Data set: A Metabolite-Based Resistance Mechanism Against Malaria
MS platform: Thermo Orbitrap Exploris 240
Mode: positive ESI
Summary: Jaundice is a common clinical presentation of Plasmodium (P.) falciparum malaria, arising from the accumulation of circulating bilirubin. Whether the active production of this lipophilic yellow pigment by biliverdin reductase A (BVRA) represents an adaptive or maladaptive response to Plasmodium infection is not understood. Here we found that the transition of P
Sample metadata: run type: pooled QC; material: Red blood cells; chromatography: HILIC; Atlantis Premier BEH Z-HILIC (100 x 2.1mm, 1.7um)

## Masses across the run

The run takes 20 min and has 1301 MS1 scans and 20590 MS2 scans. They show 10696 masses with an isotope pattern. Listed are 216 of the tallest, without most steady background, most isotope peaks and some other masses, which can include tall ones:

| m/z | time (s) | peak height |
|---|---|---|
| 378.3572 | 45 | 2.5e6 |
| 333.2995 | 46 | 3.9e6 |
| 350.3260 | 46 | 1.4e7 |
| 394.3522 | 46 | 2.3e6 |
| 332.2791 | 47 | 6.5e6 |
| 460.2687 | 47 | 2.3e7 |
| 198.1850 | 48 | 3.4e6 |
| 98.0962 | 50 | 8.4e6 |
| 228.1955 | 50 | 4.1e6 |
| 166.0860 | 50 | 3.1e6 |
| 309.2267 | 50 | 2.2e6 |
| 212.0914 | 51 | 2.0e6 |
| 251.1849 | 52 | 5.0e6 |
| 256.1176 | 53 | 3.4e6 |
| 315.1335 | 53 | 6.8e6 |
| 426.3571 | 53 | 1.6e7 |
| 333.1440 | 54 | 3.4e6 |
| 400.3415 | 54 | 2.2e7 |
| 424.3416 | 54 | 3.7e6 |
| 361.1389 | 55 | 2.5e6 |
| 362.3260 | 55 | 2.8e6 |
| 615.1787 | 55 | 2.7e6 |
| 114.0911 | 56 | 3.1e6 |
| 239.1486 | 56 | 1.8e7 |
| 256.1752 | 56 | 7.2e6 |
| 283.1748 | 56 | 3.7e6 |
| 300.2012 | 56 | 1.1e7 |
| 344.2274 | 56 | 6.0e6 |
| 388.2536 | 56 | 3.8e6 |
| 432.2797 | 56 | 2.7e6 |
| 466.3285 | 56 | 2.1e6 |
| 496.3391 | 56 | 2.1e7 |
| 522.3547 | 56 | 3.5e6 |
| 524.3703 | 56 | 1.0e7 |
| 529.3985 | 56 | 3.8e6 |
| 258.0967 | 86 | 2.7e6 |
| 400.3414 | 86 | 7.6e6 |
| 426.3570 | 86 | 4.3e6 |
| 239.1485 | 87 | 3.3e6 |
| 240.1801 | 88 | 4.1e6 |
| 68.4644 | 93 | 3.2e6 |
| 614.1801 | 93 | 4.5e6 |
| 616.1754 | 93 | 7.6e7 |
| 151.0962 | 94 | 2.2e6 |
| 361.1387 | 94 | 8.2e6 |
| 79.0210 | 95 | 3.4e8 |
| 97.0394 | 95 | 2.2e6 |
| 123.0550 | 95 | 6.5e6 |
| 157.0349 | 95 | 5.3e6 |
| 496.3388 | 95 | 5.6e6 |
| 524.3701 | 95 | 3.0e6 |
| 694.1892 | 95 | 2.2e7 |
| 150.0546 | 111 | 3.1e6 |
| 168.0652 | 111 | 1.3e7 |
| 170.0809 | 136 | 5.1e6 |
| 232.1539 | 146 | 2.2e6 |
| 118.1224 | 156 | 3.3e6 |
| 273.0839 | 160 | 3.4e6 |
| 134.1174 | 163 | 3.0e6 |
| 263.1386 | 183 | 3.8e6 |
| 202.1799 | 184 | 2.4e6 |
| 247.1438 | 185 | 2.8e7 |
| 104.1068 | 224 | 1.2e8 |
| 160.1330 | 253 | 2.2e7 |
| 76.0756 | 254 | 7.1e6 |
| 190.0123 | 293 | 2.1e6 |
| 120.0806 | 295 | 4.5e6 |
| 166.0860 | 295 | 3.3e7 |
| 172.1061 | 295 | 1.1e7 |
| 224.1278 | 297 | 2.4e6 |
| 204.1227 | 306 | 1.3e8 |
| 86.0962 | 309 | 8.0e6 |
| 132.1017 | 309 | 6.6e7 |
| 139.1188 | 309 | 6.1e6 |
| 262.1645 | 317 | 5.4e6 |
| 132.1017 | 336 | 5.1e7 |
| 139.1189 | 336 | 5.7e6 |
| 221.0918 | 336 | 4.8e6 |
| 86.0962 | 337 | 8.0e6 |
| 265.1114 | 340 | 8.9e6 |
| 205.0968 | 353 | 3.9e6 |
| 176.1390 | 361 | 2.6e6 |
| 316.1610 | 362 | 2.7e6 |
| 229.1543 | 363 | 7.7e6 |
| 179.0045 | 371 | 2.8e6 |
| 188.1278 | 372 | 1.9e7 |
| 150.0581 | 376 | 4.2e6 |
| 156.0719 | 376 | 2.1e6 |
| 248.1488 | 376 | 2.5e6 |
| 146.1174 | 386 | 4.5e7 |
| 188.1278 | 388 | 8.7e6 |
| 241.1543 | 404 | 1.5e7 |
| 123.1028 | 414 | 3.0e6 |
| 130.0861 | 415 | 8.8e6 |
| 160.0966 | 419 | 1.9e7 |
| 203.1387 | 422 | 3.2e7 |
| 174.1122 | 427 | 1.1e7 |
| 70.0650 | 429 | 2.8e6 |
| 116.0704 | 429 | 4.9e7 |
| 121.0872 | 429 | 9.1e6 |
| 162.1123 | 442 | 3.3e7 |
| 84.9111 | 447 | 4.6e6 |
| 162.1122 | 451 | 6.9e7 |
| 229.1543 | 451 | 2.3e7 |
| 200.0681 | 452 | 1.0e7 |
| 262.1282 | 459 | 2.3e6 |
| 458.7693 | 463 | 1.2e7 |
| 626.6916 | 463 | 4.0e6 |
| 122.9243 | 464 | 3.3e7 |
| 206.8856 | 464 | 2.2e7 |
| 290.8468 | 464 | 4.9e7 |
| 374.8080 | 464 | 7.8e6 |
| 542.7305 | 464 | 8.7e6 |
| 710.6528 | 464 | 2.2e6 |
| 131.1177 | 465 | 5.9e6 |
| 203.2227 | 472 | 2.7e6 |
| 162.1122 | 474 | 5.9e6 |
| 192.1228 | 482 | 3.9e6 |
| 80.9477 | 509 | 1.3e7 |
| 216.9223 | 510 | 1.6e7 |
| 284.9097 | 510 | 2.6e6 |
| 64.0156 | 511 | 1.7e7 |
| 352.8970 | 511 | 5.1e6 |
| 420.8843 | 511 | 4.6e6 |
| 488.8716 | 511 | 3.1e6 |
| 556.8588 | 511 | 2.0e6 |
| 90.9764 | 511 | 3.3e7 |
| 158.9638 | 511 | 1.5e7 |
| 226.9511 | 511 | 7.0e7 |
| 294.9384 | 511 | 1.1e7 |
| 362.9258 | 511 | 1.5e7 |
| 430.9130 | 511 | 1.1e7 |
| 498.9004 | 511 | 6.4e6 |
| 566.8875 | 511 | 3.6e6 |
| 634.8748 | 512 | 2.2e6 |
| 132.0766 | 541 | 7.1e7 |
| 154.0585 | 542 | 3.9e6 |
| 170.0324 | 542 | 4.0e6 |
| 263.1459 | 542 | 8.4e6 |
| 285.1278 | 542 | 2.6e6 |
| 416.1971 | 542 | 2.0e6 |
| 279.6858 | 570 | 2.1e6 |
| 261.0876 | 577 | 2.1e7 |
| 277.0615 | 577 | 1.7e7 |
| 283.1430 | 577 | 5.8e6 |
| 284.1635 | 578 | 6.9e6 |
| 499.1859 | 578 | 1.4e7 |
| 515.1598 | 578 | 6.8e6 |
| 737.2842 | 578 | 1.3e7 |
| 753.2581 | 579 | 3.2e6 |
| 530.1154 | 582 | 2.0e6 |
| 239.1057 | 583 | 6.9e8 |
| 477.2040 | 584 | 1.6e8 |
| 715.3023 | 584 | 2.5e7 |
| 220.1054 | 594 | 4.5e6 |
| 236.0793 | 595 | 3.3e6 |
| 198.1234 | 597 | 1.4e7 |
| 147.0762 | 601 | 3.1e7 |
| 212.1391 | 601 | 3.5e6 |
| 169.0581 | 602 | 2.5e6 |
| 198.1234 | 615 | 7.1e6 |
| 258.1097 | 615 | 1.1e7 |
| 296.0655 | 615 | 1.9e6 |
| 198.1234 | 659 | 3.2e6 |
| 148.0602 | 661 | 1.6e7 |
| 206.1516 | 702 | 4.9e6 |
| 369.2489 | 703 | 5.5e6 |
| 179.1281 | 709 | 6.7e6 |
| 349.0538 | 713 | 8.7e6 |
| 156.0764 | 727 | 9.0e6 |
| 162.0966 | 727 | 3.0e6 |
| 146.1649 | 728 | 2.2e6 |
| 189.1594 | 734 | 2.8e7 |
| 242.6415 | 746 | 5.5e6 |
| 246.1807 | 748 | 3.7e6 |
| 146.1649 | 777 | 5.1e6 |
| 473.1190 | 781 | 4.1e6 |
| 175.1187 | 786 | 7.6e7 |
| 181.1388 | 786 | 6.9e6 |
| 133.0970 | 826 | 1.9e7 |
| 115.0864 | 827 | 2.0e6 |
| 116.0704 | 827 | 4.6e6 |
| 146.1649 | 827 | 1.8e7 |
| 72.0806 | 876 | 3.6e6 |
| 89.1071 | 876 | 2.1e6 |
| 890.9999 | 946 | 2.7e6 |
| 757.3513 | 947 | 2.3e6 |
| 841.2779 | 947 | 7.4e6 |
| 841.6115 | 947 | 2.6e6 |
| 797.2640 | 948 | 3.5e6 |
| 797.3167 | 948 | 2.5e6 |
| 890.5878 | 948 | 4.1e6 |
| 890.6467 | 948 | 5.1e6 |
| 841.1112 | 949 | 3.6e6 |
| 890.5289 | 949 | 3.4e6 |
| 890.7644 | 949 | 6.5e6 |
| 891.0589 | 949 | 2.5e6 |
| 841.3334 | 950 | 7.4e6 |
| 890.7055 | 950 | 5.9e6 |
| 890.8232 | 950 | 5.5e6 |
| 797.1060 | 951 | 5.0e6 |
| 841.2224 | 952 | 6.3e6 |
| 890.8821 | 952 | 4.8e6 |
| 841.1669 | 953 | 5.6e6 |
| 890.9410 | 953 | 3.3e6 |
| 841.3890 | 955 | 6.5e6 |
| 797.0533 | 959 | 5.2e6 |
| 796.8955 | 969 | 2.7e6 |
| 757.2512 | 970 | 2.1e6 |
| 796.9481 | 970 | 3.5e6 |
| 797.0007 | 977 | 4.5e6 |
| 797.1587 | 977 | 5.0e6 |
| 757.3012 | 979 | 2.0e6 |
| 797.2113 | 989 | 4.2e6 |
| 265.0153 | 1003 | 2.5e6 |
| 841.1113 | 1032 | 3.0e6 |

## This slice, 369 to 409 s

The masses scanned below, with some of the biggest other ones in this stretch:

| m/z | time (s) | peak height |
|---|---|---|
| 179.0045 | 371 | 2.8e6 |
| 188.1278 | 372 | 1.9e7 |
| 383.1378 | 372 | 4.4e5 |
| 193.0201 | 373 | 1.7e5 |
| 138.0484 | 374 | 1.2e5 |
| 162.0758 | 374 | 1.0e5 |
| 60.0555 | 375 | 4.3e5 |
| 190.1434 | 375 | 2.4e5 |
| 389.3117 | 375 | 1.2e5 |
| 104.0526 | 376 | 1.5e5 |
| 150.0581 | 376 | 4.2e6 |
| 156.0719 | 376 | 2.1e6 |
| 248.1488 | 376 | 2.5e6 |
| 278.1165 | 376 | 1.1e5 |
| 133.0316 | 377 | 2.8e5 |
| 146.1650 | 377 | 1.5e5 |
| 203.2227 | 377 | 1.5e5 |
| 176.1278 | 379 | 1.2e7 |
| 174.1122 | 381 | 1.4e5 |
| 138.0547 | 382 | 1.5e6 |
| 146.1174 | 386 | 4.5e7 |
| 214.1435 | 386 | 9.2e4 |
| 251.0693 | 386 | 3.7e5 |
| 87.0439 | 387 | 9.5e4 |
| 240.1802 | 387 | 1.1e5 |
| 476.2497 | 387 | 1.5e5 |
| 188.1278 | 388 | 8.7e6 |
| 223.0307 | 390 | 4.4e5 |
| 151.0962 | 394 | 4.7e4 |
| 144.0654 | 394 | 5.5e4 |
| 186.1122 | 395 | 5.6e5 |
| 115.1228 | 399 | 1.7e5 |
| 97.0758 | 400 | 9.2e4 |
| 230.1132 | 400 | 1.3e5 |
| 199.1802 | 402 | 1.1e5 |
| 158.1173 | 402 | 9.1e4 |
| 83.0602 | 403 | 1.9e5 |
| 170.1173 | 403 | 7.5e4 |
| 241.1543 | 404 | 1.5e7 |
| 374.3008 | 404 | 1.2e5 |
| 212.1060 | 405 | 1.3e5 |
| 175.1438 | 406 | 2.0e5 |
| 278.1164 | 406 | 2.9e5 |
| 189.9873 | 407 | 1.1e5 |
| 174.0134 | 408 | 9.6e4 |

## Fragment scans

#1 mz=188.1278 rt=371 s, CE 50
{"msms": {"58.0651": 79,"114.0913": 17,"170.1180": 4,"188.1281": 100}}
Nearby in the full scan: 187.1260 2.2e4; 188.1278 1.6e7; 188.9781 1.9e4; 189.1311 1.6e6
The ion is C9H18NO3+. Confidence 0.99.
Annotated peaks:
- m/z 188.1281 C9H18NO3+ (precursor)
- m/z 170.1180 C9H16NO2+ loss of H2O
- m/z 114.0913 C6H12NO+ loss of C3H6O2
- m/z 58.0651 C3H8N+ loss of C6H10O3

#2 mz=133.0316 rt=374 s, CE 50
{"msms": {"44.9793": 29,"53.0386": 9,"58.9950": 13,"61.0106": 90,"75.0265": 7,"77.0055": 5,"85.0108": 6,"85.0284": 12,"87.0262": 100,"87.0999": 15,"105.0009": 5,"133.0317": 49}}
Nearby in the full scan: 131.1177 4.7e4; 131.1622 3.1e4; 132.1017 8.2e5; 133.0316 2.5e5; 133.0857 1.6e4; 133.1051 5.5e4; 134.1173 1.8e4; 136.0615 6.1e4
The ion is C5H9O2S+. Confidence 1.00.
Annotated peaks:
- m/z 133.0317 C5H9O2S+ (precursor)
- m/z 105.0009 C3H5O2S+ loss of C2H4
- m/z 87.0262 C4H7S+ loss of CH2O2
- m/z 85.0284 C4H5O2+ loss of CH4S
- m/z 85.0108 C4H5S+ loss of CH4O2
- m/z 77.0055 C2H5OS+ loss of C3H4O
- m/z 75.0265 C3H7S+ loss of C2H2O2
- m/z 61.0106 C2H5S+ loss of C3H4O2
- m/z 58.9950 C2H3S+ loss of C3H6O2
- m/z 53.0386 C4H5+ loss of CH4O2S
- m/z 44.9793 CHS+ loss of C4H8O2

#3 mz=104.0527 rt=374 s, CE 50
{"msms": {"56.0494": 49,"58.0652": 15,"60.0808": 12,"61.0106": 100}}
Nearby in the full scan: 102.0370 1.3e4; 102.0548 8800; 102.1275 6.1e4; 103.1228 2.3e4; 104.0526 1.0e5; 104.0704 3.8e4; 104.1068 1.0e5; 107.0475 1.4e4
The ion is C4H10NS+. May be an in-source fragment. Confidence 1.00.
Annotated peaks:
- m/z 61.0106 C2H5S+ loss of C2H5N
- m/z 60.0808 C3H10N+ loss of CS
- m/z 58.0652 C3H8N+ loss of CH2S
- m/z 56.0494 C3H6N+ loss of CH4S

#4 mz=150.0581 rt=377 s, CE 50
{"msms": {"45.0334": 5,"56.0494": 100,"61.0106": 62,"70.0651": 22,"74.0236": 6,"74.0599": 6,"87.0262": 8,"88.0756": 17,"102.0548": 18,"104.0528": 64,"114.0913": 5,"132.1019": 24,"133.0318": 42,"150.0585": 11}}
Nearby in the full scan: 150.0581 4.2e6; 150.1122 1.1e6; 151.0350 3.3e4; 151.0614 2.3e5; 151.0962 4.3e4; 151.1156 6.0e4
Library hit: Methionine; C5H11NO2S; [M+H]+; CSCCC(N)C(=O)O.
Annotated peaks:
- m/z 150.0585 C5H12NO2S+ (precursor)
- m/z 133.0318 C5H9O2S+ loss of NH3
- m/z 104.0528 C4H10NS+ loss of CH2O2
- m/z 102.0548 C4H8NO2+ loss of CH4S
- m/z 87.0262 C4H7S+ loss of CH5NO2
- m/z 74.0599 C3H8NO+ loss of C2H4OS
- m/z 74.0236 C2H4NO2+ loss of C3H8S
- m/z 61.0106 C2H5S+ loss of C3H7NO2
- m/z 56.0494 C3H6N+ loss of C2H6O2S

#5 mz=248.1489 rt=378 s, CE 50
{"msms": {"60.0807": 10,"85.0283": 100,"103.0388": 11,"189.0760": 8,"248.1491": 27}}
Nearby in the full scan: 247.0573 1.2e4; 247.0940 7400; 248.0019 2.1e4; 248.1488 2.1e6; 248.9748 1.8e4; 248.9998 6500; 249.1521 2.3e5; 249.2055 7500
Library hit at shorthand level: CAR 4:0;O | C11H21NO5 | [M+H]+. Compound class: acylcarnitine.
Annotated peaks:
- m/z 248.1491 C11H22NO5+ (precursor)
- m/z 189.0760 C8H13O5+ loss of C3H9N
- m/z 103.0388 C4H7O3+ loss of C7H15NO2
- m/z 85.0283 C4H5O2+ loss of C7H17NO3
- m/z 60.0807 C3H10N+ loss of C8H12O5

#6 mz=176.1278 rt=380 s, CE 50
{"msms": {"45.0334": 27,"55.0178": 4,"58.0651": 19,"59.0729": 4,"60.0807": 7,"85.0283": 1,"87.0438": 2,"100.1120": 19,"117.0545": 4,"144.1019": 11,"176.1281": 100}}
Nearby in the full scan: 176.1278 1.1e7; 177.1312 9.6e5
The ion is C8H18NO3+. Confidence 0.99.
Annotated peaks:
- m/z 176.1281 C8H18NO3+ (precursor)
- m/z 144.1019 C7H14NO2+ loss of CH4O
- m/z 117.0545 C5H9O3+ loss of C3H9N
- m/z 100.1120 C6H14N+ loss of C2H4O3
- m/z 87.0438 C4H7O2+ loss of C4H11NO
- m/z 85.0283 C4H5O2+
- m/z 60.0807 C3H10N+ loss of C5H8O3
- m/z 58.0651 C3H8N+ loss of C5H10O3
- m/z 55.0178 C3H3O+
- m/z 45.0334 C2H5O+ loss of C6H13NO2

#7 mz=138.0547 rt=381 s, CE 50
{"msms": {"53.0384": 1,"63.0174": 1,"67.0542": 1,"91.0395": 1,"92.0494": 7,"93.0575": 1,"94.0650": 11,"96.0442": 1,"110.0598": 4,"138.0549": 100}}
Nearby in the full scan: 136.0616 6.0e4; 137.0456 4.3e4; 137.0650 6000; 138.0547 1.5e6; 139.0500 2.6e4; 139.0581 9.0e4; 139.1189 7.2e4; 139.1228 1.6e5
The ion is C7H8NO2+. Confidence 1.00. Likely class: Pyridines and derivatives.
Annotated peaks:
- m/z 138.0549 C7H8NO2+ (precursor)
- m/z 110.0598 C6H8NO+ loss of CO
- m/z 96.0442 C5H6NO+ loss of C2H2O
- m/z 94.0650 C6H8N+ loss of CO2
- m/z 92.0494 C6H6N+ loss of CH2O2
- m/z 67.0542 C5H7+ loss of C2HNO2
- m/z 53.0384 C4H5+ loss of C3H3NO2

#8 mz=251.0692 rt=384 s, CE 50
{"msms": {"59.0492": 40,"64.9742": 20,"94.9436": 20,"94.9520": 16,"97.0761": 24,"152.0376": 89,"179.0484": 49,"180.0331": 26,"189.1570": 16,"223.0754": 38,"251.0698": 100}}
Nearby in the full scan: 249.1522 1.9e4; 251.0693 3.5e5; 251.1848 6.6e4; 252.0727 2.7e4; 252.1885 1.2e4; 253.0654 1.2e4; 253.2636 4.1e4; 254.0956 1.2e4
The ion is C8H15N2O5S+. Confidence 0.99.
Annotated peaks:
- m/z 251.0698 C8H15N2O5S+ (precursor)
- m/z 223.0754 C7H15N2O4S+ loss of CO
- m/z 180.0331 C5H10NO4S+ loss of C3H5NO
- m/z 179.0484 C5H11N2O3S+ loss of C3H4O2
- m/z 152.0376 C4H10NO3S+ loss of C4H5NO2
- m/z 97.0761 C5H9N2+ loss of C3H6O5S
- m/z 59.0492 C3H7O+ loss of C5H8N2O4S

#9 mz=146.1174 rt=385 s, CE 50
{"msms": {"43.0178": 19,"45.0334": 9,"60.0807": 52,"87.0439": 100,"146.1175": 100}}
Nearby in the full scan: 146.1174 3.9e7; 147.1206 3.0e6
The ion is C7H16NO2+. Confidence 1.00.
Annotated peaks:
- m/z 146.1175 C7H16NO2+ (precursor)
- m/z 87.0439 C4H7O2+ loss of C3H9N
- m/z 60.0807 C3H10N+ loss of C4H6O2
- m/z 45.0334 C2H5O+ loss of C5H11NO
- m/z 43.0178 C2H3O+ loss of C5H13NO

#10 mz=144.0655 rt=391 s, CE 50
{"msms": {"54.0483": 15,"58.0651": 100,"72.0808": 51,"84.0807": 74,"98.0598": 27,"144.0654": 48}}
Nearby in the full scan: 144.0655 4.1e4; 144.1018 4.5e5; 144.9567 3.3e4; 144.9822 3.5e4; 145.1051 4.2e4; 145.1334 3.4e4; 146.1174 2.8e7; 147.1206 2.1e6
The ion is C6H10NO3+. Confidence 1.00.
Annotated peaks:
- m/z 144.0654 C6H10NO3+ (precursor)
- m/z 98.0598 C5H8NO+ loss of CH2O2
- m/z 72.0808 C4H10N+ loss of C2O3
- m/z 58.0651 C3H8N+ loss of C3H2O3

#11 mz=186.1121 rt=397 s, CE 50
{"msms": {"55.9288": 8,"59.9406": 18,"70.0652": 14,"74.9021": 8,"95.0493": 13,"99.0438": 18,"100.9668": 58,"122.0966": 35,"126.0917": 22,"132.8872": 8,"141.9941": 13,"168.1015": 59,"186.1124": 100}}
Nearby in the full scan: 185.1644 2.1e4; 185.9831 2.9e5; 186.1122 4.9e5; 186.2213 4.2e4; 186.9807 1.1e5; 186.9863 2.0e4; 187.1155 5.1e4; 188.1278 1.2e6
Ion C9H16NO3+, likely [M+H]+ of C9H15NO3; structure open. Confidence 0.95.
Annotated peaks:
- m/z 186.1124 C9H16NO3+ (precursor)
- m/z 168.1015 C9H14NO2+ loss of H2O
- m/z 126.0917 C7H12NO+ loss of C2H4O2
- m/z 122.0966 C8H12N+ loss of CH2O2 + H2O
- m/z 99.0438 C5H7O2+ loss of C4H9NO
- m/z 95.0493 C6H7O+ loss of C3H9NO2
- m/z 70.0652 C4H8N+ loss of C5H8O3
Structure candidates for C9H15NO3 [M+H]+, most likely first:
- CC1(O)CN2CCCC2C1C(=O)O 23%
- Otonecine, CN1CC=C(CO)C(=O)C(O)CC1 4%
- not listed 73%

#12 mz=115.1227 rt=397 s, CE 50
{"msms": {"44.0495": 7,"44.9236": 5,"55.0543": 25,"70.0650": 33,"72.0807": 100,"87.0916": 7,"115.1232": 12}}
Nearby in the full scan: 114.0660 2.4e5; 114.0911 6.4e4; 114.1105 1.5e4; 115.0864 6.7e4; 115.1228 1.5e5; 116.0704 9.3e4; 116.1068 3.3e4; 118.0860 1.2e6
Ion C6H15N2+, likely [M+H]+ of C6H14N2; structure open. Confidence 0.74.
Annotated peaks:
- m/z 115.1232 C6H15N2+ (precursor)
- m/z 87.0916 C4H11N2+ loss of C2H4
- m/z 72.0807 C4H10N+ loss of C2H5N
- m/z 70.0650 C4H8N+ loss of C2H7N
- m/z 55.0543 C4H7+ loss of C2H8N2
- m/z 44.0495 C2H6N+ loss of C4H9N
Structure candidates for C6H14N2 [M+H]+, most likely first:
- 2,4,5-trimethylimidazolidine, CC1NC(C)C(C)N1 5%
- 2-methyl-1,3-diazepane, CC1NCCCCN1 4%
- N'-ethenylbutane-1,4-diamine, C=CNCCCCN 4%
- 2-(aziridin-1-yl)-2-methylpropan-1-amine, CC(C)(CN)N1CC1 3%
- not listed 84%

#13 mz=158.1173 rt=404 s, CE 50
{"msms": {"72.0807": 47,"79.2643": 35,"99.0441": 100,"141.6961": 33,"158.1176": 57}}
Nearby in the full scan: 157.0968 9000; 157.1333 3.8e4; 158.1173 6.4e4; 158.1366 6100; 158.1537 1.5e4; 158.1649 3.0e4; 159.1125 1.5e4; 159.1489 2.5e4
Ion C8H16NO2+, likely [M+H]+ of C8H15NO2; structure open. Confidence 0.88.
Annotated peaks:
- m/z 158.1176 C8H16NO2+ (precursor)
- m/z 99.0441 C5H7O2+ loss of C3H9N
- m/z 72.0807 C4H10N+ loss of C4H6O2

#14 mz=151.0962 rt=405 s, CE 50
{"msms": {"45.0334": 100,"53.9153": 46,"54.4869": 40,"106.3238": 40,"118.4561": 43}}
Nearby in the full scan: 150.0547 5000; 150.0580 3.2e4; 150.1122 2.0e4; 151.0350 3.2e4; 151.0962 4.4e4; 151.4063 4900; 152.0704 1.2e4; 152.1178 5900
Ion C6H15O4+, likely [M+H]+ of C6H14O4; structure open. Much of the strong signal is not assigned to this ion.

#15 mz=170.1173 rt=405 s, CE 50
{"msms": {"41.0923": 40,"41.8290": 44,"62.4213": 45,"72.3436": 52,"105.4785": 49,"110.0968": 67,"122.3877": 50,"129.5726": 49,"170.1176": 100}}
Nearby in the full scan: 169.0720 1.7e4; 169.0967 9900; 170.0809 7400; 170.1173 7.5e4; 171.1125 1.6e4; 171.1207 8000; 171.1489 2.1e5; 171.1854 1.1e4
The ion is C9H16NO2+. A better scan would help confirm this. Much of the strong signal is not assigned to this ion.

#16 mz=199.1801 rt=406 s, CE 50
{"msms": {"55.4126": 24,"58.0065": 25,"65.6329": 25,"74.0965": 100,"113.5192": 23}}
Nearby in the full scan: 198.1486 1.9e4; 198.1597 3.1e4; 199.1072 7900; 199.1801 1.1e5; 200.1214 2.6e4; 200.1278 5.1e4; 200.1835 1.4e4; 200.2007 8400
Ion C11H23N2O+, likely [M+H]+ of C11H22N2O; structure open. A better scan would help confirm this. Confidence 0.74.
Annotated peaks:
- m/z 74.0965 C4H12N+ loss of C7H11NO
Structure candidates for C11H22N2O [M+H]+, most likely first:
- 3-cyclohexyl-1,1-diethylurea, CCN(CC)C(=O)NC1CCCCC1 21%
- not listed 79%

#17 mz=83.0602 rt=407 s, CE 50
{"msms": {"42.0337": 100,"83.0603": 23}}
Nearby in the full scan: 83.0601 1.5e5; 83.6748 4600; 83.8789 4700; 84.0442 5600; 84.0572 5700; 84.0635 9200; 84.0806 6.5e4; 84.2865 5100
The ion is C4H7N2+. A better scan would help confirm this. Confidence 0.97.
Annotated peaks:
- m/z 83.0603 C4H7N2+ (precursor)
- m/z 42.0337 C2H4N+ loss of C2H3N

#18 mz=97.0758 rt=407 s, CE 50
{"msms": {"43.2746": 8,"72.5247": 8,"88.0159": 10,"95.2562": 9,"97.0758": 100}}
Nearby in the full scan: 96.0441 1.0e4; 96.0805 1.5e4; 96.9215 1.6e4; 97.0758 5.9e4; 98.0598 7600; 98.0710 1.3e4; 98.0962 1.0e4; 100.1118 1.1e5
The ion is C5H9N2+. A better scan would help confirm this.

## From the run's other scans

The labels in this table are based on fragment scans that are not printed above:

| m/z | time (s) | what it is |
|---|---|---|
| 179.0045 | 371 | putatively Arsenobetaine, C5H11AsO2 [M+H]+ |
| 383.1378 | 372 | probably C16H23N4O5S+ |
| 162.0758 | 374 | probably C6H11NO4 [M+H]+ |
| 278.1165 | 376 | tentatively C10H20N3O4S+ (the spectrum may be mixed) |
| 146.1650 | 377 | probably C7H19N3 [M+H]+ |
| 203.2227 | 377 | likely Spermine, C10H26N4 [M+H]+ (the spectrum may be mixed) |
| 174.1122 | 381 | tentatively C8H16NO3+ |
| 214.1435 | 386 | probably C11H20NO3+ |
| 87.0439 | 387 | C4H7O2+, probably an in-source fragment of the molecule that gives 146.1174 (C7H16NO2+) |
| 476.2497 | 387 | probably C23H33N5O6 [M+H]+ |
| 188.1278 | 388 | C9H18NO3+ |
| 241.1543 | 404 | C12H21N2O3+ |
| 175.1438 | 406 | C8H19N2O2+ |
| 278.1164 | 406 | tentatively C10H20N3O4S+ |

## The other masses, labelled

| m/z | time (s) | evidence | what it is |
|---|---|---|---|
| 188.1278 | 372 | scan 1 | C9H18NO3+ |
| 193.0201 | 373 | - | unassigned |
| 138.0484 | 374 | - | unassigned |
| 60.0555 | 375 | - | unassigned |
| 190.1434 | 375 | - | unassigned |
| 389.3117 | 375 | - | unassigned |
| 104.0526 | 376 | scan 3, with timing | C4H10NS+, probably an in-source fragment of the molecule that gives 150.0581 (putatively Methionine) |
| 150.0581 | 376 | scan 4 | putatively Methionine, C5H11NO2S [M+H]+ |
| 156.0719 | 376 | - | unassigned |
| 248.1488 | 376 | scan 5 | putatively CAR 4:0;O, C11H21NO5 [M+H]+ |
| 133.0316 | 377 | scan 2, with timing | probably [M+H-NH3]+ of the molecule that gives 150.0581 (putatively Methionine) |
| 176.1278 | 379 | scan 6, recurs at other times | C8H18NO3+ (perhaps background, or a peak's tail) |
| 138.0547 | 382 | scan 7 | C7H8NO2+ |
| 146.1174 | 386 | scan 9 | C7H16NO2+ |
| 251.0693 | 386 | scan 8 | C8H15N2O5S+ |
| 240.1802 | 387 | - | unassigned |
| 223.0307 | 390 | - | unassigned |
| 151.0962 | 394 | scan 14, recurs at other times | probably C6H14O4 [M+H]+ (the spectrum may be mixed) (perhaps background, or a peak's tail) |
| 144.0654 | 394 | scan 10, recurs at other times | C6H10NO3+ (perhaps background, or a peak's tail) |
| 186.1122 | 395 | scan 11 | probably C9H15NO3 [M+H]+ |
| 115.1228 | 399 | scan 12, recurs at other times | probably C6H14N2 [M+H]+ (perhaps background, or a peak's tail) |
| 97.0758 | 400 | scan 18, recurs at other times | probably C5H9N2+ (perhaps background, or a peak's tail) |
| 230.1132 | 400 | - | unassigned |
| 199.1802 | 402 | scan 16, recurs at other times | probably C11H22N2O [M+H]+ (perhaps background, or a peak's tail) |
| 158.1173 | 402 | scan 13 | probably C8H15NO2 [M+H]+ |
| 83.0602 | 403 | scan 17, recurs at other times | probably C4H7N2+ (perhaps background, or a peak's tail) |
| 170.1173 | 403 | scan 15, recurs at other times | probably C9H16NO2+ (the spectrum may be mixed) (perhaps background, or a peak's tail) |
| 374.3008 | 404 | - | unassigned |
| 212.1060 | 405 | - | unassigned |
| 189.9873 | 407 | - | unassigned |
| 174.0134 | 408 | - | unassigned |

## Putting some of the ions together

- At 376 s, 3 masses probably come from one molecule, putatively Methionine (C5H11NO2S): 150.0581 [M+H]+, 133.0316 [M+H-NH3]+ and 104.0526 fragment.